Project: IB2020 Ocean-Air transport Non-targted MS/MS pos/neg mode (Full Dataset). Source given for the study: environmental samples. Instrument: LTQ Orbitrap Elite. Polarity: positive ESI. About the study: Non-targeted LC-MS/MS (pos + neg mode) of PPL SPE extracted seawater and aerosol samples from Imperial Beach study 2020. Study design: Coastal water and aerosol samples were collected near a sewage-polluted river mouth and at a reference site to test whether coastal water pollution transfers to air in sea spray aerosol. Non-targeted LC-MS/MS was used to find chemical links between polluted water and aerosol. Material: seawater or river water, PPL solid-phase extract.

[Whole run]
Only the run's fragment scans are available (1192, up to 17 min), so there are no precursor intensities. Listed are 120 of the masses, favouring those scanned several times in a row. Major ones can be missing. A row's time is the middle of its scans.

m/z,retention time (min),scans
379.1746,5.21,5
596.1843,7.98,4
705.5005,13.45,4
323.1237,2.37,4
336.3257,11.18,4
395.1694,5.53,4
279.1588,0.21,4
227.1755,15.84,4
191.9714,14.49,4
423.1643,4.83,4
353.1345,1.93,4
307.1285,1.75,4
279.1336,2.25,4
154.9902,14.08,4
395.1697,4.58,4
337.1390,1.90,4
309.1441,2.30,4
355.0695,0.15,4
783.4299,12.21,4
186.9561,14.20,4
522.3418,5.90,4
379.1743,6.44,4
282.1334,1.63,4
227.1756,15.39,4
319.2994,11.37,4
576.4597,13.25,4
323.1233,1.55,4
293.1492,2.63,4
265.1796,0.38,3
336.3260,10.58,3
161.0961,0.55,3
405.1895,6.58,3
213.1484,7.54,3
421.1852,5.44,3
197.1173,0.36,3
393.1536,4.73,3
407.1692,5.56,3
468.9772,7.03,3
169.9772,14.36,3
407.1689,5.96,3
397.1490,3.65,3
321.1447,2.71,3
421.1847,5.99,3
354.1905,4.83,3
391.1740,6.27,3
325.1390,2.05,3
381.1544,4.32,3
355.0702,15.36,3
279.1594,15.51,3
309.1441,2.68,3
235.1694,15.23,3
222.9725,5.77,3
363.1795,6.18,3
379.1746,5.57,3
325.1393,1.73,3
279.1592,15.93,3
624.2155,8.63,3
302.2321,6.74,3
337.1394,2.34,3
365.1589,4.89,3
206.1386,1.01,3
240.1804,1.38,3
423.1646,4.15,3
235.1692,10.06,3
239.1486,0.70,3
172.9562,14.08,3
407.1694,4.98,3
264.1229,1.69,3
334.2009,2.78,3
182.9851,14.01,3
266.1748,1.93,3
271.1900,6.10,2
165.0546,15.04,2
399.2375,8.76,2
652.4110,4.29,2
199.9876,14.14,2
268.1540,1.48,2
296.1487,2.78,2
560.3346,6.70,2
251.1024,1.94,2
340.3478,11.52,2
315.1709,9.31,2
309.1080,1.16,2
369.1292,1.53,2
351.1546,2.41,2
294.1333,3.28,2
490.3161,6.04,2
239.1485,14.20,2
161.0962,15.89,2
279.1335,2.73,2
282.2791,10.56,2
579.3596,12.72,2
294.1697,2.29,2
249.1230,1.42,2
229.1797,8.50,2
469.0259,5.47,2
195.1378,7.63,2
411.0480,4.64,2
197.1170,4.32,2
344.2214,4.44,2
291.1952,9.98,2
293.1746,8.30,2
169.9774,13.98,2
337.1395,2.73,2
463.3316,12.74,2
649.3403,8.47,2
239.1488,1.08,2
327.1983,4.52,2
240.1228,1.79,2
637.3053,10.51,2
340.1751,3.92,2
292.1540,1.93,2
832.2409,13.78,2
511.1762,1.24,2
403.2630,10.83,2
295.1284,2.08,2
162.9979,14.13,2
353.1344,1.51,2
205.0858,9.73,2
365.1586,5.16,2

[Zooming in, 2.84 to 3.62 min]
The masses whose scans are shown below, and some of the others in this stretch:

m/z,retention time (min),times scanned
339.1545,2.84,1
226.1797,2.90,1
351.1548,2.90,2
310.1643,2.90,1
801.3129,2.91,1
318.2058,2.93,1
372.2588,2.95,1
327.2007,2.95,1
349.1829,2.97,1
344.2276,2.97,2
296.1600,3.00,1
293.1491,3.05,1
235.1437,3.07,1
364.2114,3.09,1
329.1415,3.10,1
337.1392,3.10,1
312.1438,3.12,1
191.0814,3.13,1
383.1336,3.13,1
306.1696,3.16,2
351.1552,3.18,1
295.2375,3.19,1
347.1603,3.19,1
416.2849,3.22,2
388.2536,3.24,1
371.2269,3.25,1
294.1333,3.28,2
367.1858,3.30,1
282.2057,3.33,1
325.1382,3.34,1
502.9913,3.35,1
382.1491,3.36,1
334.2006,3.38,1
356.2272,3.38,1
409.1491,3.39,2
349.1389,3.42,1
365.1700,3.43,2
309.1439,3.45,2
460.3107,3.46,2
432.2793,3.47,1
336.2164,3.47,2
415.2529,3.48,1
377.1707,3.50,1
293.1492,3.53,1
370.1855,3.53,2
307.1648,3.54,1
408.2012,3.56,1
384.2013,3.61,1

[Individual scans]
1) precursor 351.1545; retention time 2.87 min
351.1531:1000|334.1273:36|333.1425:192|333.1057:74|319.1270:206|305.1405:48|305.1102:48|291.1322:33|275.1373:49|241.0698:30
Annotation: Ion formula probably C17H23N2O6+. Estimated probability 0.75.
Peaks:
- 351.1531 C17H23N2O6+ precursor
- 334.1273 C17H20NO6+ loss of NH3
- 333.1425 C17H21N2O5+ loss of H2O
- 319.1270 C16H19N2O5+ loss of CH4O
- 291.1322 C15H19N2O4+ loss of C2H4O2
- 275.1373 C15H19N2O3+ loss of C2H4O3
- 241.0698 C11H13O6+

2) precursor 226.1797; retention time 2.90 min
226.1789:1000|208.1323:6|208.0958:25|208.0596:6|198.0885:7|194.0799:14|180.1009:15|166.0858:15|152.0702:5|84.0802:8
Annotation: Ion formula probably C13H24NO2+. This spectrum alone may not be enough to confirm it.

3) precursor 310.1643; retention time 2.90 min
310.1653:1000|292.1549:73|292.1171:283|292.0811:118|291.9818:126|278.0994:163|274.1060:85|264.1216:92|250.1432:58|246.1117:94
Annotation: Ion formula probably C16H24NO5+. This scan alone may not settle the call.

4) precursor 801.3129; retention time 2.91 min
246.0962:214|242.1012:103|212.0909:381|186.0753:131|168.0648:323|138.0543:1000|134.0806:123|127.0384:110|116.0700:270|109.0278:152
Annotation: Ion formula probably C32H53N2O21+. Estimated probability 0.65.
Peaks:
- 246.0962 C10H16NO6+
- 242.1012 C11H16NO5+
- 212.0909 C10H14NO4+
- 186.0753 C8H12NO4+
- 168.0648 C8H10NO3+
- 138.0543 C7H8NO2+
- 134.0806 C5H12NO3+
- 127.0384 C6H7O3+
- 116.0700 C5H10NO2+
- 109.0278 C6H5O2+

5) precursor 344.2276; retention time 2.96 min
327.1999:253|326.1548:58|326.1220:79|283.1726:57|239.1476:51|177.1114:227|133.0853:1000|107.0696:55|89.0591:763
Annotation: [M+NH4]+ of C14H30O8: heptaethylene glycol, OCCOCCOCCOCCOCCOCCOCCO. Estimated probability 0.93. Class: Organooxygen compounds.
Peaks:
- 327.1999 C14H31O8+ loss of NH3
- 239.1476 C10H23O6+
- 177.1114 C8H17O4+
- 133.0853 C6H13O3+
- 107.0696 C4H11O3+
- 89.0591 C4H9O2+
Candidates for C14H30O8 [M+NH4]+, with the chance of each:
- 0.93 heptaethylene glycol, OCCOCCOCCOCCOCCOCCOCCO
- 0.07 something else

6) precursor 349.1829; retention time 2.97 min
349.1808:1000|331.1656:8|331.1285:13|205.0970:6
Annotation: Comes out with scan 5, and together they fit one molecule, C14H30O8, as [M+NH4]+ there and [M+Na]+ here. That would make the ion C14H30NaO8+.

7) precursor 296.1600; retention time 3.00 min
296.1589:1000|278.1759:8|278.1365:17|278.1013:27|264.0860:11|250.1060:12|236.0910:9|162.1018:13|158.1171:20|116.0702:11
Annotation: Ion formula probably C14H22N3O4+. This ion alone may not settle the call.

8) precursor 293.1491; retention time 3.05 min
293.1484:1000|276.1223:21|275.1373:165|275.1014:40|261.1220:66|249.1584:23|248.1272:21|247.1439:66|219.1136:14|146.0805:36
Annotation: The ion is C15H21N2O4+. Estimated probability 0.99.
Peaks:
- 293.1484 C15H21N2O4+ precursor
- 276.1223 C15H18NO4+ loss of NH3
- 275.1373 C15H19N2O3+ loss of H2O
- 261.1220 C14H17N2O3+ loss of CH4O
- 249.1584 C14H21N2O2+ loss of CO2
- 248.1272 C14H18NO3+ loss of CH3NO
- 247.1439 C14H19N2O2+ loss of CH2O2
- 146.0805 C6H12NO3+

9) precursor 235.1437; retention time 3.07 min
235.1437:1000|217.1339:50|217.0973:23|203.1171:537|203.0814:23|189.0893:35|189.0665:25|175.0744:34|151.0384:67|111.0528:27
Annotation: Ion formula probably C13H19N2O2+. Estimated probability 0.84.
Peaks:
- 235.1437 C13H19N2O2+ precursor
- 203.1171 C12H15N2O+ loss of CH4O
- 189.0893 C12H13O2+ loss of CH6N2
- 175.0744 C11H11O2+ loss of C2H8N2

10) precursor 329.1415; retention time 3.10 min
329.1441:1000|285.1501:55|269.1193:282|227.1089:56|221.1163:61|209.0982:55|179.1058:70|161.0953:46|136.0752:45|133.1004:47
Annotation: Precursor loses CO2 to 285.1501, C2H4O2 to 269.1193. Small ions: 136.0752 C8H10NO+, 133.1004 C10H13+. Commonly read as 136.0752 (tyrosine immonium), though other structures fit. Candidate ion formulas, none certain: C16H25O5S+ 0.29.

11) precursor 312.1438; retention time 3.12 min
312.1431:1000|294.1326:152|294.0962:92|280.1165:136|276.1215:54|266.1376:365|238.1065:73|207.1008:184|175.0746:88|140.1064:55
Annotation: Likely formula C15H21NO6 ([M+H]+, ion C15H22NO6+). Estimated probability 0.90.
Peaks:
- 312.1431 C15H22NO6+ precursor
- 294.1326 C15H20NO5+ loss of H2O
- 280.1165 C14H18NO5+ loss of CH4O
- 276.1215 C15H18NO4+ loss of 2 H2O
- 266.1376 C14H20NO4+ loss of CH2O2
- 238.1065 C12H16NO4+ loss of C3H6O2
- 207.1008 C12H15O3+
- 175.0746 C11H11O2+
- 140.1064 C8H14NO+
Candidates for C15H21NO6 [M+H]+, with the chance of each:
- 0.22 Domoic acid, CC(=CC=CC(C)C(=O)O)C1CNC(C(=O)O)C1CC(=O)O
- 0.78 something else

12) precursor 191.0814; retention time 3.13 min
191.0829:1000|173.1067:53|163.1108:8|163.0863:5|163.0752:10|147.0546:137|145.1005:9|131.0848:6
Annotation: Unassigned.

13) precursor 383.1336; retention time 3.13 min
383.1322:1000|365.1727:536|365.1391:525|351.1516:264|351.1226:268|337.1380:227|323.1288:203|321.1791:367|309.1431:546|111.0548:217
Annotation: Ion formula probably C18H23O9+. This spectrum alone may not be enough to confirm it.

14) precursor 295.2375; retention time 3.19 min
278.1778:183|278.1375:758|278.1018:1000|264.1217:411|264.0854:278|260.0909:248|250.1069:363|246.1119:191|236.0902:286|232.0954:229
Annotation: Unknown.

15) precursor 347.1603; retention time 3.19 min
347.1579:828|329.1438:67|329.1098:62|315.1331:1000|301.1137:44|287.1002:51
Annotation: [M+H]+ of C18H22N2O5; a weak lead is COc1cc(-c2nc3c(n2O)C(=O)CC(C)(C)C3)cc(OC)c1OC or something close to it. Estimated probability 0.50.
Peaks:
- 347.1579 C18H23N2O5+ precursor
- 315.1331 C17H19N2O4+ loss of CH4O

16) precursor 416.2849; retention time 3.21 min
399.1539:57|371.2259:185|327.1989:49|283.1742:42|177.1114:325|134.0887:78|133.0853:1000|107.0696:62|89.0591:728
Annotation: Likely formula C18H38O9 ([M+NH4]+, ion C18H42NO9+). Estimated probability 0.82. Class: Organooxygen compounds.
Peaks:
- 371.2259 C16H35O9+ loss of C2H7N
- 283.1742 C12H27O7+
- 177.1114 C8H17O4+
- 133.0853 C6H13O3+
- 107.0696 C4H11O3+
- 89.0591 C4H9O2+
Candidates for C18H38O9 [M+NH4]+, with the chance of each:
- 0.41 3,6,9,12,15,18,21,24-octaoxahexacosan-1-ol, CCOCCOCCOCCOCCOCCOCCOCCOCCO
- 0.59 something else

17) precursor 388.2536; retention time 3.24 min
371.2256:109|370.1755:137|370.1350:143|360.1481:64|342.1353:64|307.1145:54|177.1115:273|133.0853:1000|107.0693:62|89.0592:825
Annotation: [M+NH4]+ of C16H34O9, probably Octaethylene glycol, OCCOCCOCCOCCOCCOCCOCCOCCO. Estimated probability 0.82.
Peaks:
- 371.2256 C16H35O9+ loss of NH3
- 177.1115 C8H17O4+
- 133.0853 C6H13O3+
- 107.0693 C4H11O3+
- 89.0592 C4H9O2+
Candidates for C16H34O9 [M+NH4]+, with the chance of each:
- 0.82 Octaethylene glycol, OCCOCCOCCOCCOCCOCCOCCOCCO
- 0.18 something else

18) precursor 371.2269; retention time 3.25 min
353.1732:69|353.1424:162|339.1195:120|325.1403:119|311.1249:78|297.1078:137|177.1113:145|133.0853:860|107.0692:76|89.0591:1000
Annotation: Elutes with scan 17, and the two masses fit one molecule, C16H34O9, as [M+NH4]+ there and [M+H]+ here. So this ion is probably C16H35O9+.
Peaks:
- 177.1113 C8H17O4+
- 133.0853 C6H13O3+
- 107.0692 C4H11O3+
- 89.0591 C4H9O2+

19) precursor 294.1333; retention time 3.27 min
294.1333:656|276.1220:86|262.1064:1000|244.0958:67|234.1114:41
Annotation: Likely formula C15H19NO5 ([M+H]+, ion C15H20NO5+). Estimated probability 0.89.
Peaks:
- 294.1333 C15H20NO5+ precursor
- 276.1220 C15H18NO4+ loss of H2O
- 262.1064 C14H16NO4+ loss of CH4O
- 244.0958 C14H14NO3+
- 234.1114 C13H16NO3+ loss of C2H4O2

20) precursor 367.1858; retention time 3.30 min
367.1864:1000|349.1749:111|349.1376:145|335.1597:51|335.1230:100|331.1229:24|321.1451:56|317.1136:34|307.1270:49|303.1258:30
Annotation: Ion formula probably C21H28NaO4+.

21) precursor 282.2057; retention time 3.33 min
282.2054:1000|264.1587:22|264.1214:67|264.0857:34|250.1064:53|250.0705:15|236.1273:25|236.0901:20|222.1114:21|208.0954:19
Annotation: No annotation.

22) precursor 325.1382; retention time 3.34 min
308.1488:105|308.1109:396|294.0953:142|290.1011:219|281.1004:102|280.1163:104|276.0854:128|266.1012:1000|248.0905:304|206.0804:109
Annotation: Ion formula probably C15H21N2O6+. This scan alone may not settle the call. Estimated probability 0.51.
Peaks:
- 308.1109 C15H18NO6+ loss of NH3
- 294.0953 C14H16NO6+ loss of CH5N
- 290.1011 C15H16NO5+ loss of H2O + NH3
- 281.1004 C14H17O6+ loss of CH4N2
- 280.1163 C14H18NO5+ loss of CH3NO
- 276.0854 C14H14NO5+
- 266.1012 C13H16NO5+ loss of C2H5NO
- 248.0905 C13H14NO4+ loss of C2H7NO2
- 206.0804 C11H12NO3+

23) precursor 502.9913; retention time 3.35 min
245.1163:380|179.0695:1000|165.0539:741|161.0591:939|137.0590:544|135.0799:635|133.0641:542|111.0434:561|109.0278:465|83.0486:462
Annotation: Small ions: 137.0590 C8H9O2+, 135.0799 C9H11O+, 111.0434 C6H7O2+, 109.0278 C6H5O2+, 83.0486 C5H7O+.

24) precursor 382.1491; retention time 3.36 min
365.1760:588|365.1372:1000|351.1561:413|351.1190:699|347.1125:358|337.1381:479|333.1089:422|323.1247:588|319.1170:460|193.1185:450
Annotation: Ion formula probably C18H24NO8+. This ion alone may not settle the call. Much of the strong signal is not assigned to this ion.

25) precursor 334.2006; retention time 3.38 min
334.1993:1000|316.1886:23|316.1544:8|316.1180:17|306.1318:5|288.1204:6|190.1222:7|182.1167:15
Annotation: Tentatively Drotebanol, COc1ccc2c(c1OC)C13CCN(C)C(C2)C1(O)CCC(O)C3 (C19H27NO4, [M+H]+). Estimated probability 0.58.
Peaks:
- 334.1993 C19H28NO4+ precursor
- 316.1886 C19H26NO3+ loss of H2O
- 190.1222 C12H16NO+
- 182.1167 C10H16NO2+
Candidates for C19H27NO4 [M+H]+, with the chance of each:
- 0.58 Drotebanol, COc1ccc2c(c1OC)C13CCN(C)C(C2)C1(O)CCC(O)C3
- 0.42 something else

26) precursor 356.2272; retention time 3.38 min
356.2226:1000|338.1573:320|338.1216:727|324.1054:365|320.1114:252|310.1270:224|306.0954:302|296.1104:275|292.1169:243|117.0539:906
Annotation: The ion is C15H34NO8+. This scan alone may not settle the call.

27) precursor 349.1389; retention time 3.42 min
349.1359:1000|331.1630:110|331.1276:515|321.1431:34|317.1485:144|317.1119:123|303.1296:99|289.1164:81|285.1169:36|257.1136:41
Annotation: Precursor loses H2O to 331.1276, CH4O to 317.1119, C2H4O2 to 289.1164. Candidate ion formulas, none certain: C17H21N2O6+ 0.98. If right, neutral C17H20N2O6, [M+H]+. Under C17H21N2O6+: fragment formulas: 331.1276 C17H19N2O5+, 321.1431 C16H21N2O5+, 317.1119 C16H17N2O5+, 289.1164 C15H17N2O4+.

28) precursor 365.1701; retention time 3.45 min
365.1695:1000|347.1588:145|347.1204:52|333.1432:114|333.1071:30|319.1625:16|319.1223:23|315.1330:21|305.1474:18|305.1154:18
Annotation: The ion is C18H25N2O6+. Estimated probability 0.98.
Peaks:
- 365.1695 C18H25N2O6+ precursor
- 347.1588 C18H23N2O5+ loss of H2O
- 333.1432 C17H21N2O5+ loss of CH4O
- 315.1330 C17H19N2O4+
- 305.1474 C16H21N2O4+ loss of C2H4O2

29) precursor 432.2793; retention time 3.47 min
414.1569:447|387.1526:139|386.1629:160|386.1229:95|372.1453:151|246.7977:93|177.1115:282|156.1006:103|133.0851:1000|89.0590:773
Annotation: Ion formula probably C18H42NO10+. This scan alone may not settle the call. Estimated probability 0.86.
Peaks:
- 177.1115 C8H17O4+
- 156.1006 C8H14NO2+
- 133.0851 C6H13O3+
- 89.0590 C4H9O2+

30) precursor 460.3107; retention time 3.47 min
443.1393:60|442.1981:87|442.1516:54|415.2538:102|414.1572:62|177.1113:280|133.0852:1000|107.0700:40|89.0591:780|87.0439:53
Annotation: Likely formula C20H42O10 ([M+NH4]+, ion C20H46NO10+). Estimated probability 0.94. Class: Organooxygen compounds.
Peaks:
- 177.1113 C8H17O4+
- 133.0852 C6H13O3+
- 107.0700 C4H11O3+
- 89.0591 C4H9O2+
- 87.0439 C4H7O2+
Candidates for C20H42O10 [M+NH4]+, with the chance of each:
- 0.48 OCCOCCOCCOCCOCCCCOCCOCCOCCOCCO
- 0.08 PEG-10EO, CCOCCOCCOCCOCCOCCOCCOCCOCCOCCO
- 0.44 something else

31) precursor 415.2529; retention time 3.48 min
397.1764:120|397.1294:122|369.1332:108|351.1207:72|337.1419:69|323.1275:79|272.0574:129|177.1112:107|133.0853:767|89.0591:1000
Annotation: Tentatively Nonaethylene glycol, OCCOCCOCCOCCOCCOCCOCCOCCOCCO (C18H38O10, [M+H]+). Estimated probability 0.58. Class: Organooxygen compounds.
Peaks:
- 177.1112 C8H17O4+
- 133.0853 C6H13O3+
- 89.0591 C4H9O2+
Candidates for C18H38O10 [M+H]+, with the chance of each:
- 0.58 Nonaethylene glycol, OCCOCCOCCOCCOCCOCCOCCOCCOCCO
- 0.42 something else

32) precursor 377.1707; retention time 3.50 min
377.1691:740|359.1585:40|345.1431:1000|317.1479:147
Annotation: The ion is C19H25N2O6+. Estimated probability 0.99.
Peaks:
- 377.1691 C19H25N2O6+ precursor
- 359.1585 C19H23N2O5+ loss of H2O
- 345.1431 C18H21N2O5+ loss of CH4O
- 317.1479 C17H21N2O4+ loss of C2H4O2

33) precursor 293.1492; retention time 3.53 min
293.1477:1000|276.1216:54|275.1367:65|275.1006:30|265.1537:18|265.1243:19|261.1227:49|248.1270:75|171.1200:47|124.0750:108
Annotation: Likely formula C15H20N2O4 ([M+H]+, ion C15H21N2O4+). Estimated probability 0.82.
Peaks:
- 293.1477 C15H21N2O4+ precursor
- 276.1216 C15H18NO4+ loss of NH3
- 265.1537 C14H21N2O3+ loss of CO
- 261.1227 C14H17N2O3+ loss of CH4O
- 248.1270 C14H18NO3+ loss of CH3NO
- 124.0750 C7H10NO+
Candidates for C15H20N2O4 [M+H]+, with the chance of each:
- 0.34 Epiderstatin, CC1CC(C)C(O)=NC1=CC(=O)CC1CC(=O)N=C(O)C1
- 0.09 Bripiodionen, CC(C)C1OC(=C2C(=O)C(CC(N)=O)N=C2O)C=CC1C
- 0.04 CC1CC(C)C(O)=C(C(=N)CC2CC(=O)NC(=O)C2)C1=O
- 0.53 something else

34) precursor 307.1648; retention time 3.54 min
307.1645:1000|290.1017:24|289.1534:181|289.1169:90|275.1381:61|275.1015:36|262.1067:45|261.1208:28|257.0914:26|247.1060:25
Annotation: Likely formula C16H22N2O4 ([M+H]+, ion C16H23N2O4+). This scan alone may not settle the call. Estimated probability 0.73.
Peaks:
- 307.1645 C16H23N2O4+ precursor
- 289.1534 C16H21N2O3+ loss of H2O
- 275.1381 C15H19N2O3+ loss of CH4O
- 262.1067 C14H16NO4+ loss of C2H7N
- 247.1060 C13H15N2O3+ loss of C3H8O

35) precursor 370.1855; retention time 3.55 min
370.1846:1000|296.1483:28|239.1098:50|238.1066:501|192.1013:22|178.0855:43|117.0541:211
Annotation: Ion formula probably C18H28NO7+. Estimated probability 0.53.
Peaks:
- 370.1846 C18H28NO7+ precursor
- 296.1483 C15H22NO5+ loss of C3H6O2
- 238.1066 C12H16NO4+
- 192.1013 C11H14NO2+
- 178.0855 C10H12NO2+
- 117.0541 C5H9O3+

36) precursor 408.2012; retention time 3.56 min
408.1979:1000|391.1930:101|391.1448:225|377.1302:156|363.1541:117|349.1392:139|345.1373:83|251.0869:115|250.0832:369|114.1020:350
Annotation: Small ions: 114.1020 C5H12N3+.

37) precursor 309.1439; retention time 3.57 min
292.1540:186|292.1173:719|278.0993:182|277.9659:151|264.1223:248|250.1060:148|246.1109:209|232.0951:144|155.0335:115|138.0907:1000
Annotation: Likely formula C15H20N2O5 ([M+H]+, ion C15H21N2O5+). This scan alone may not settle the call. Estimated probability 0.72.
Peaks:
- 292.1173 C15H18NO5+ loss of NH3
- 264.1223 C14H18NO4+ loss of CH3NO
- 250.1060 C13H16NO4+ loss of C2H5NO
- 246.1109 C14H16NO3+ loss of CH5NO2
- 232.0951 C13H14NO3+ loss of C2H7NO2
- 155.0335 C7H7O4+
- 138.0907 C8H12NO+
Candidates for C15H20N2O5 [M+H]+, with the chance of each:
- 0.10 COC(=O)CC(N)C(=O)NC(Cc1ccccc1)C(=O)OC
- 0.90 something else

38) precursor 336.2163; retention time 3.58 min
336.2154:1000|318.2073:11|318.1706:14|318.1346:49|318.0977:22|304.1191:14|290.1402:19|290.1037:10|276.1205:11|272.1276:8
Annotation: Probably not a sample metabolite as such: calcium adduct ion, CaC13H34N3O4+. Estimated probability 0.58.

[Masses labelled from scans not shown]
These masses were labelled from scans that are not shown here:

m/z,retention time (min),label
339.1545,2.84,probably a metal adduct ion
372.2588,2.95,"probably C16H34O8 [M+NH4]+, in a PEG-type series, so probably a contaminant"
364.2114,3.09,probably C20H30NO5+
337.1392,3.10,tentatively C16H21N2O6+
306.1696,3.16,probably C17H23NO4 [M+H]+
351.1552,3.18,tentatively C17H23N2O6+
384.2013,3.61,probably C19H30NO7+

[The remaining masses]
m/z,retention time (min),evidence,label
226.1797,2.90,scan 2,tentatively C13H24NO2+
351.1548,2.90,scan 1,tentatively C17H23N2O6+
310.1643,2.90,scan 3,tentatively C16H24NO5+
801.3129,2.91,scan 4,tentatively C32H53N2O21+
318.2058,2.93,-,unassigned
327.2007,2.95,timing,"probably [M+H]+ of the molecule that gives 344.2276 (heptaethylene glycol), usually a lab contaminant"
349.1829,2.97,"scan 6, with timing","probably [M+Na]+ of the molecule that gives 344.2276 (heptaethylene glycol), usually a lab contaminant"
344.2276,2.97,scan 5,"heptaethylene glycol, C14H30O8 [M+NH4]+, usually a lab contaminant"
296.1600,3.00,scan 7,tentatively C14H22N3O4+
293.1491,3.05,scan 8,C15H21N2O4+
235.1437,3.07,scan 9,tentatively C13H19N2O2+
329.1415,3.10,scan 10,unassigned
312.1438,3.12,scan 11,probably C15H21NO6 [M+H]+
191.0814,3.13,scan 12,unassigned
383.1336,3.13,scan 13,tentatively C18H23O9+
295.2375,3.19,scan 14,unassigned
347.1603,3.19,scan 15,"tentatively COc1cc(-c2nc3c(n2O)C(=O)CC(C)(C)C3)cc(OC)c1OC or an isomer, C18H22N2O5 [M+H]+"
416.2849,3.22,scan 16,"probably C18H38O9 [M+NH4]+, in a PEG-type series, so probably a contaminant"
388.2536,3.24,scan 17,"likely Octaethylene glycol, C16H34O9 [M+NH4]+, usually a lab contaminant"
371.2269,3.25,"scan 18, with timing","probably [M+H]+ of the molecule that gives 388.2536 (likely Octaethylene glycol), usually a lab contaminant"
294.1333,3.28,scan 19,probably C15H19NO5 [M+H]+
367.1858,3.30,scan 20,tentatively C21H28NaO4+
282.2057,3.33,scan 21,unassigned
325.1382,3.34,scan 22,tentatively C15H21N2O6+
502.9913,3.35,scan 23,unassigned
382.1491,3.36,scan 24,tentatively C18H24NO8+ (the spectrum may be mixed)
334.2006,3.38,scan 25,"tentatively Drotebanol, C19H27NO4 [M+H]+"
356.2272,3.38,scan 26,probably C15H34NO8+
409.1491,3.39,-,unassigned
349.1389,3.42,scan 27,unassigned
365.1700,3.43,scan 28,C18H25N2O6+
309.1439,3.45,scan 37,probably C15H20N2O5 [M+H]+
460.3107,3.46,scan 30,"probably C20H42O10 [M+NH4]+, in a PEG-type series, so probably a contaminant"
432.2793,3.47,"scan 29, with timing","probably [M+NH4]+ of the molecule that gives 415.2529 (tentatively Nonaethylene glycol), usually a lab contaminant"
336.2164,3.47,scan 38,probably a calcium adduct ion
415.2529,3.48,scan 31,"tentatively Nonaethylene glycol, C18H38O10 [M+H]+, usually a lab contaminant"
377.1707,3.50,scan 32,C19H25N2O6+
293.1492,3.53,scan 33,probably C15H20N2O4 [M+H]+
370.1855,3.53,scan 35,tentatively C18H28NO7+
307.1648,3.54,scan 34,probably C16H22N2O4 [M+H]+
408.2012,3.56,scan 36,unassigned

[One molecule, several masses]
- At 2.97 min, 3 masses probably come from one molecule, heptaethylene glycol (C14H30O8), usually a lab contaminant: 344.2276 [M+NH4]+, 327.2007 [M+H]+ and 349.1829 [M+Na]+.
- At 3.24 min, 2 masses probably come from one molecule, likely Octaethylene glycol (C16H34O9), usually a lab contaminant: 388.2536 [M+NH4]+ and 371.2269 [M+H]+.
- At 3.48 min, 2 masses probably come from one molecule, tentatively Nonaethylene glycol (C18H38O10), usually a lab contaminant: 415.2529 [M+H]+ and 432.2793 [M+NH4]+.